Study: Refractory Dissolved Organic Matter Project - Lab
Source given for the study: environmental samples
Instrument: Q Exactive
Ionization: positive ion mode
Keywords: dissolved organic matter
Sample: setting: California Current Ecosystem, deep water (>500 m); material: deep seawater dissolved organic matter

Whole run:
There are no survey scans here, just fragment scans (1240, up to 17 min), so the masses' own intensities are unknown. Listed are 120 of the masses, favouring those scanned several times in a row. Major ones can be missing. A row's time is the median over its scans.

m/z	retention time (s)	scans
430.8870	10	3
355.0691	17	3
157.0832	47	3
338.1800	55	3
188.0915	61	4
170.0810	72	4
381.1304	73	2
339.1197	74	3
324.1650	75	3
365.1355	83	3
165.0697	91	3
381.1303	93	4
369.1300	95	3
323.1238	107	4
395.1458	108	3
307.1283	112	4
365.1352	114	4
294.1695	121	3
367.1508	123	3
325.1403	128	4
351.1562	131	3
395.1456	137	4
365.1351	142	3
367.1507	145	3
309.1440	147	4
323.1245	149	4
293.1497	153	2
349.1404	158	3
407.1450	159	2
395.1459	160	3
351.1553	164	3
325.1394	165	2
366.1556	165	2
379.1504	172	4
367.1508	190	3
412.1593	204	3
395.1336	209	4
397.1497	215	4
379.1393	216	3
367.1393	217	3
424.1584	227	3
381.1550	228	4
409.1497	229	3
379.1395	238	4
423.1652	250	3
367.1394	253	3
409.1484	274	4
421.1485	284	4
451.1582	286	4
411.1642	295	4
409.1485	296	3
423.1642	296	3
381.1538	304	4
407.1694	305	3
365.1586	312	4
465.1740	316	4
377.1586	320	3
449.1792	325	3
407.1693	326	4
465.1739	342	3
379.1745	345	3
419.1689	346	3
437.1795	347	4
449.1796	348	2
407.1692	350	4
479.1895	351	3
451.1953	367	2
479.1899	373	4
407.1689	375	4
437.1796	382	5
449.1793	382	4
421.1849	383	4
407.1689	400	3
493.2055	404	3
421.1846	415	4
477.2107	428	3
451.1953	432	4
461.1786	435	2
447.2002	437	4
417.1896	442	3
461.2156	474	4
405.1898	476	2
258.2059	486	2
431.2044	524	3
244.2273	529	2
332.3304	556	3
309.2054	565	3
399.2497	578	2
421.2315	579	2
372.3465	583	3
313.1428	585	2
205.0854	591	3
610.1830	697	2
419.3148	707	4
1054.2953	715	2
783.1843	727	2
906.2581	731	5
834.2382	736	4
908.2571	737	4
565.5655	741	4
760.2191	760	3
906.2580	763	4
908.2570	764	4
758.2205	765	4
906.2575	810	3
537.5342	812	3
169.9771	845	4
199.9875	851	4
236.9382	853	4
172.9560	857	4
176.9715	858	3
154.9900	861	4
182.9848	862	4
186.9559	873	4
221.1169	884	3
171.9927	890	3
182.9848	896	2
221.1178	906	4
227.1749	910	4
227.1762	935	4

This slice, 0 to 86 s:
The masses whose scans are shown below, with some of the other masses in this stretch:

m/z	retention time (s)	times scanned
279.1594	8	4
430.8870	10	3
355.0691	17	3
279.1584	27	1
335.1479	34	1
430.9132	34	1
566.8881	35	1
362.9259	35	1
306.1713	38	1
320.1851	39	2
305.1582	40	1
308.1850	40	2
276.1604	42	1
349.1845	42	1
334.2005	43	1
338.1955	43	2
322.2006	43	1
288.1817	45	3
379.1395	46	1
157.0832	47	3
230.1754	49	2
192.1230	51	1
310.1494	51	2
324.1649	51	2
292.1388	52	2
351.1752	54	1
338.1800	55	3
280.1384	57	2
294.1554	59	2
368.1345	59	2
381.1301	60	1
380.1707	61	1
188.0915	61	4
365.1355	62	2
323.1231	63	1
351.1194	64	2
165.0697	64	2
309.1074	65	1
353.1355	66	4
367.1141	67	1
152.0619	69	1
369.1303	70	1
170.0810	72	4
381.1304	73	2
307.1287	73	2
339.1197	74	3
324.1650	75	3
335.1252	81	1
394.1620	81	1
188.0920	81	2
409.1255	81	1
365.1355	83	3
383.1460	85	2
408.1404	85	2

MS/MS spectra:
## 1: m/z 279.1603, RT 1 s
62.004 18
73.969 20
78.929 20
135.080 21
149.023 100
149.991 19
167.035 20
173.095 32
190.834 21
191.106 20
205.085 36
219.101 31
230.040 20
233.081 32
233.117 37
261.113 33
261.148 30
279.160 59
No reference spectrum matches. No formula scored well. By mass alone: 135.080 C9H11O+.

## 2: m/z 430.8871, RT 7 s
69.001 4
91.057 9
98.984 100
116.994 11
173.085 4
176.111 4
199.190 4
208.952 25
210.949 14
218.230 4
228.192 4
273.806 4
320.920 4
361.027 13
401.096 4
Reads as inorganic or metal-containing ion.

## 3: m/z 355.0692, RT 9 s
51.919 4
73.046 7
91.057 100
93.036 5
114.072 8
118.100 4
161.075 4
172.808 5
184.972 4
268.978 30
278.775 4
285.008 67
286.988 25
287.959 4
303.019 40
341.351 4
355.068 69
Reads as siloxane background ion. This scan alone may not settle the call.

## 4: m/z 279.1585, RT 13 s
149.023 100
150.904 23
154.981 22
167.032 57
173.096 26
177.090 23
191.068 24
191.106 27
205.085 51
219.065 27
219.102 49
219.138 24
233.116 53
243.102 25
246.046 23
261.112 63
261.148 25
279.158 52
Ion C16H23O4+, likely [M+H]+ of C16H22O4; structure open.

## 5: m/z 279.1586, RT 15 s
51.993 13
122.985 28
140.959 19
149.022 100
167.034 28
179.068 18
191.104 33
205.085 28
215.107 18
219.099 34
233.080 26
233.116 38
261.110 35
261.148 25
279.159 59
The ion is C16H23O4+. This scan alone may not settle the call.
Peak assignments:
51.993 C3O+•
149.022 C8H5O3+ (C8H18O lost)
167.034 C8H7O4+ (C8H16 lost)
205.085 C12H13O3+ (C4H10O lost)
233.116 C14H17O3+ (C2H6O lost)
261.148 C16H21O3+ (H2O lost)
279.159 precursor

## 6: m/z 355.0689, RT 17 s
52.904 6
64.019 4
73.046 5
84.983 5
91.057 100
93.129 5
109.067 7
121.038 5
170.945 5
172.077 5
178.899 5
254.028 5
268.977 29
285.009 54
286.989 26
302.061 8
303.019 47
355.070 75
Reads as siloxane background ion.

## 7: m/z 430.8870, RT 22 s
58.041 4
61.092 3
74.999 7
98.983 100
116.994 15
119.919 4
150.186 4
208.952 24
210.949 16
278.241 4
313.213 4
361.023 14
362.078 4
Reads as inorganic or metal-containing ion.

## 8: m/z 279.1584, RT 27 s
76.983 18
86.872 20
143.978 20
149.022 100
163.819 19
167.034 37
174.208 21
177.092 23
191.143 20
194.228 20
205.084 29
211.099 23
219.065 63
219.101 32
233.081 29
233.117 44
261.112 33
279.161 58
Best ion formula, uncertain: C16H23O4+.

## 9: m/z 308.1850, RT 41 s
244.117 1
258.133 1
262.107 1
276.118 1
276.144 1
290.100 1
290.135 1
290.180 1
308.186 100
Best ion formula, uncertain: C17H26NO4+. This scan alone may not settle the call.

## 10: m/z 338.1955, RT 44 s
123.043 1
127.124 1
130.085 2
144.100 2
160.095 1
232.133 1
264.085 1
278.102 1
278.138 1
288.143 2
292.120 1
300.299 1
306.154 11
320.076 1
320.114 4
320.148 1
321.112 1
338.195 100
Best ion formula, uncertain: C18H28NO5+. Another ion of the same compound would help confirm this.

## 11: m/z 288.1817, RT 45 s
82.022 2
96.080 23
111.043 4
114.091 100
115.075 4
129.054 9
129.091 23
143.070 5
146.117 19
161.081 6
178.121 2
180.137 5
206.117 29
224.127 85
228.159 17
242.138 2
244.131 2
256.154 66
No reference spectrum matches. No formula scored well. By mass alone: 161.081 C7H13O4+, 146.117 C7H16NO2+, 143.070 C7H11O3+, 129.091 C7H13O2+, 129.054 C6H9O3+, 114.091 C6H12NO+, 96.080 C6H10N+.

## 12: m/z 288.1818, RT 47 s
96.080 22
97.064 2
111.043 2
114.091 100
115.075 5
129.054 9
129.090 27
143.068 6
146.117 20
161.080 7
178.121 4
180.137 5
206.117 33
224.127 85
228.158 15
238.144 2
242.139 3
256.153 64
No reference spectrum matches. No formula scored well. By mass alone: 161.080 C7H13O4+, 129.090 C7H13O2+, 114.091 C6H12NO+, 96.080 C6H10N+.

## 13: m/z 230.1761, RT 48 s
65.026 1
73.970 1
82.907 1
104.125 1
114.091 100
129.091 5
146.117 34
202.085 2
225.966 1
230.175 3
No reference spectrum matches. No formula scored well. By mass alone: 146.117 C7H16NO2+, 114.091 C6H12NO+.

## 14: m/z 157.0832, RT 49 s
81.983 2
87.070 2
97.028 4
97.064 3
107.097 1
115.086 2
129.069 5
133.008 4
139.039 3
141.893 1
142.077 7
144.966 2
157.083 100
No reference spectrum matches. No formula scored well. By mass alone: 115.086 C5H11N2O+, 97.028 C5H5O2+.

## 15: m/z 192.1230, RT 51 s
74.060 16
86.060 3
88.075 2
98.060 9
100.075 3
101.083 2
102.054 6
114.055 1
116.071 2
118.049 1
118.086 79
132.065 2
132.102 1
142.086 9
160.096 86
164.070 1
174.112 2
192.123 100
The ion is C8H18NO4+.
Peak assignments:
74.060 C3H8NO+ (C5H10O3 lost)
98.060 C5H8NO+
102.054 C4H8NO2+ (C4H10O2 lost)
118.086 C5H12NO2+ (C3H6O2 lost)
142.086 C7H12NO2+
160.096 C7H14NO3+ (CH4O lost)
192.123 precursor

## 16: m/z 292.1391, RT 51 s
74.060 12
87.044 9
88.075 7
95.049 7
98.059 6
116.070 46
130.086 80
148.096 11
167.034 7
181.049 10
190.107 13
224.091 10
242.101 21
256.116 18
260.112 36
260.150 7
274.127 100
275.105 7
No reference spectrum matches. Tentative formulas, best first: C12H22NO7+, score 0.86. If right, neutral C12H21NO7, [M+H]+. Assuming C12H22NO7+: assigned product ions: 274.127 C12H20NO6+, 260.112 C11H18NO6+, 256.116 C12H18NO5+, 242.101 C11H16NO5+, 224.091 C11H14NO4+, 190.107 C8H16NO4+, 181.049 C9H9O4+, 148.096 C6H14NO3+, 130.086 C6H12NO2+, 116.070 C5H10NO2+, 98.059 C5H8NO+, 95.049 C6H7O+, 88.075 C4H10NO+, 87.044 C4H7O2+, 74.060 C3H8NO+. Precursor loses H2O to 274.127, CH4O to 260.112, 2 H2O to 256.116, C6H10O5 to 130.086.

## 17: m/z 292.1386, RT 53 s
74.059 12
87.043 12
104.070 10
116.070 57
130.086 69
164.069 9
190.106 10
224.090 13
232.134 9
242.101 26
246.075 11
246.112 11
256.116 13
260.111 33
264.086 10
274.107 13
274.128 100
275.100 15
The ion is C12H22NO7+.
Peak assignments:
74.059 C3H8NO+
87.043 C4H7O2+
104.070 C4H10NO2+ (C8H12O5 lost)
116.070 C5H10NO2+ (C7H12O5 lost)
130.086 C6H12NO2+ (C6H10O5 lost)
164.069 C9H10NO2+
224.090 C11H14NO4+
242.101 C11H16NO5+
260.111 C11H18NO6+ (CH4O lost)
274.128 C12H20NO6+ (H2O lost)

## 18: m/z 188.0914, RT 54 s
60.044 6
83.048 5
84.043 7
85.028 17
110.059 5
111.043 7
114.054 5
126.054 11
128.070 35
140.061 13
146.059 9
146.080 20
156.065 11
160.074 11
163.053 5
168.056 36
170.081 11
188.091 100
The ion is C8H14NO4+.
Peak assignments:
60.044 C2H6NO+ (C6H8O3 lost)
83.048 C5H7O+ (C3H7NO3 lost)
84.043 C4H6NO+ (C4H8O3 lost)
85.028 C4H5O2+ (C4H9NO2 lost)
110.059 C6H8NO+ (C2H6O3 lost)
111.043 C6H7O2+ (C2H7NO2 lost)
114.054 C5H8NO2+ (C3H6O2 lost)
126.054 C6H8NO2+ (C2H6O2 lost)
128.070 C6H10NO2+ (C2H4O2 lost)
146.080 C6H12NO3+ (C2H2O lost)
156.065 C7H10NO3+ (CH4O lost)
170.081 C8H12NO3+ (H2O lost)
188.091 precursor

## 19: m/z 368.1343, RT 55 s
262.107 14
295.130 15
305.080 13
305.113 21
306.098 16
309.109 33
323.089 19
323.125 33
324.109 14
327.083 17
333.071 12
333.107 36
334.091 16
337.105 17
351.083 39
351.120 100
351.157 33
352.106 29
Reads as metal adduct ion.

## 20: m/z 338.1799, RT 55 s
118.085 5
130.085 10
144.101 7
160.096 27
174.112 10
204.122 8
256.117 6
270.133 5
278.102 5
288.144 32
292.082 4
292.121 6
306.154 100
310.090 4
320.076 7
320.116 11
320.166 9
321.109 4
Ion C14H28NO8+, likely [M+H]+ of C14H27NO8; structure open.
Peak assignments:
118.085 C5H12NO2+
130.085 C6H12NO2+
144.101 C7H14NO2+ (C7H14O6 lost)
160.096 C7H14NO3+ (C7H14O5 lost)
174.112 C8H16NO3+ (C6H12O5 lost)
204.122 C9H18NO4+ (C5H10O4 lost)
256.117 C12H18NO5+
270.133 C13H20NO5+
288.144 C13H22NO6+
306.154 C13H24NO7+ (CH4O lost)

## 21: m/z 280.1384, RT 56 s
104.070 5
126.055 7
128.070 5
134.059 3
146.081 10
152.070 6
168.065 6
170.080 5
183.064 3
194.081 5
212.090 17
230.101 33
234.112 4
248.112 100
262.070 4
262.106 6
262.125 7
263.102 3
Ion C11H22NO7+, likely [M+H]+ of C11H21NO7; structure open.
Peak assignments:
104.070 C4H10NO2+ (C7H12O5 lost)
126.055 C6H8NO2+
128.070 C6H10NO2+ (C5H12O5 lost)
146.081 C6H12NO3+ (C5H10O4 lost)
152.070 C8H10NO2+
168.065 C8H10NO3+
170.080 C8H12NO3+
194.081 C10H12NO3+
212.090 C10H14NO4+
230.101 C10H16NO5+
248.112 C10H18NO6+ (CH4O lost)

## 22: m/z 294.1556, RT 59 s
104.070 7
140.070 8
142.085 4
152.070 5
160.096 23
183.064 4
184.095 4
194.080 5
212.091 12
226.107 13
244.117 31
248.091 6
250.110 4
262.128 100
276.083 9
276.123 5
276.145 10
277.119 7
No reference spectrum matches. No formula scored well. Precursor loses H2O to 276.145. By mass alone: 160.096 C7H14NO3+, 104.070 C4H10NO2+.

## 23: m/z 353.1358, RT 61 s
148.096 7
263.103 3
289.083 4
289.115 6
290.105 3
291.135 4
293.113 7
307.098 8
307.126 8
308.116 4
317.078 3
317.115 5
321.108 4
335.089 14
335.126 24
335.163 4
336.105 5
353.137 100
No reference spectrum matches. No formula scored well. Precursor loses CH4O to 321.108, 2 H2O to 317.115, C2H4O2 to 293.113. By mass alone: 148.096 C6H14NO3+.

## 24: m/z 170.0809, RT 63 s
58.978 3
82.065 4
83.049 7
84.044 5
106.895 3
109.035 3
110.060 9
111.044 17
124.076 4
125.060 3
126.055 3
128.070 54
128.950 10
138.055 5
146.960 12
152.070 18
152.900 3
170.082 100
The ion is C8H12NO3+.
Peak assignments:
82.065 C5H8N+ (C3H4O3 lost)
83.049 C5H7O+ (C3H5NO2 lost)
84.044 C4H6NO+ (C4H6O2 lost)
110.060 C6H8NO+ (C2H4O2 lost)
111.044 C6H7O2+ (C2H5NO lost)
124.076 C7H10NO+ (CH2O2 lost)
125.060 C7H9O2+ (CH3NO lost)
126.055 C6H8NO2+ (C2H4O lost)
128.070 C6H10NO2+ (C2H2O lost)
138.055 C7H8NO2+ (CH4O lost)
152.070 C8H10NO2+ (H2O lost)
170.082 precursor

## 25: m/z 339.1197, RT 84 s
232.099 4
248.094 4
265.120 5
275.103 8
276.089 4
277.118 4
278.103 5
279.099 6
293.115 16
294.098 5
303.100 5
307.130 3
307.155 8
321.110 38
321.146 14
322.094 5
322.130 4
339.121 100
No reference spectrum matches. No formula scored well. Precursor loses CH3NO to 294.098, CH2O2 to 293.115, C2H4O2 to 279.099, CH2O2 + H2O to 275.103.

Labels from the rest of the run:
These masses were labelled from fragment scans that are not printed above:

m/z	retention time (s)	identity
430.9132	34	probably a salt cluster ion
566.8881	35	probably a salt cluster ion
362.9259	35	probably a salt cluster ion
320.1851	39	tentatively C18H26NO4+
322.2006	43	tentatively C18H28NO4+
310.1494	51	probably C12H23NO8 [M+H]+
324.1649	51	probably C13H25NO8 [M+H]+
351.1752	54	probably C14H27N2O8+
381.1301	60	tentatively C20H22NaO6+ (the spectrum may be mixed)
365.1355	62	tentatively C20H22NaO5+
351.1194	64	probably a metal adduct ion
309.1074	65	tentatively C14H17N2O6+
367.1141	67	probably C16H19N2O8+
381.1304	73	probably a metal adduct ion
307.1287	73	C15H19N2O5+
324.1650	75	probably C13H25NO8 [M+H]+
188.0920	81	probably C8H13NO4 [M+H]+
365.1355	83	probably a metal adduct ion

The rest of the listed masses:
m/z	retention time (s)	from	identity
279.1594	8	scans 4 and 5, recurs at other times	probably C16H22O4 [M+H]+ (perhaps background, or a peak's tail)
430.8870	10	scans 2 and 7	probably an inorganic or metal-containing ion
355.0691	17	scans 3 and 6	probably a siloxane background ion
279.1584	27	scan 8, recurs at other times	tentatively C16H23O4+ (perhaps background, or a peak's tail)
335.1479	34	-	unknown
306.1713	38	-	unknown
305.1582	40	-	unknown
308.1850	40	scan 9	tentatively C17H26NO4+
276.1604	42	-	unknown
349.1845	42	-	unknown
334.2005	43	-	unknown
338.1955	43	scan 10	tentatively C18H28NO5+
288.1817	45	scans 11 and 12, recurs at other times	unknown (perhaps background, or a peak's tail)
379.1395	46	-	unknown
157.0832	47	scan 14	unknown
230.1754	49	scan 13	unknown
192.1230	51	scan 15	C8H18NO4+
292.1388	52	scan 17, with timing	probably [M+H-H2O]+ of the molecule that gives 310.1494 (C12H23NO8)
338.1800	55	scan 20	probably C14H27NO8 [M+H]+
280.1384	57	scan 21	probably C11H21NO7 [M+H]+
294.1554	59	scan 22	unknown
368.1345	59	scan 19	probably a metal adduct ion
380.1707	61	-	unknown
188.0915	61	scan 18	C8H14NO4+
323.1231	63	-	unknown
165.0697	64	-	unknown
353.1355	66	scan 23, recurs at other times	unknown (perhaps background, or a peak's tail)
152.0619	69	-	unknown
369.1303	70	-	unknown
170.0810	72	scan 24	C8H12NO3+
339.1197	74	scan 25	unknown
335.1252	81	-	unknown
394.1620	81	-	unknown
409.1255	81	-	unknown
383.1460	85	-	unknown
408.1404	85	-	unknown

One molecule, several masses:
- At 51 s, 2 masses probably come from one molecule, C12H23NO8: 310.1494 [M+H]+ and 292.1388 [M+H-H2O]+.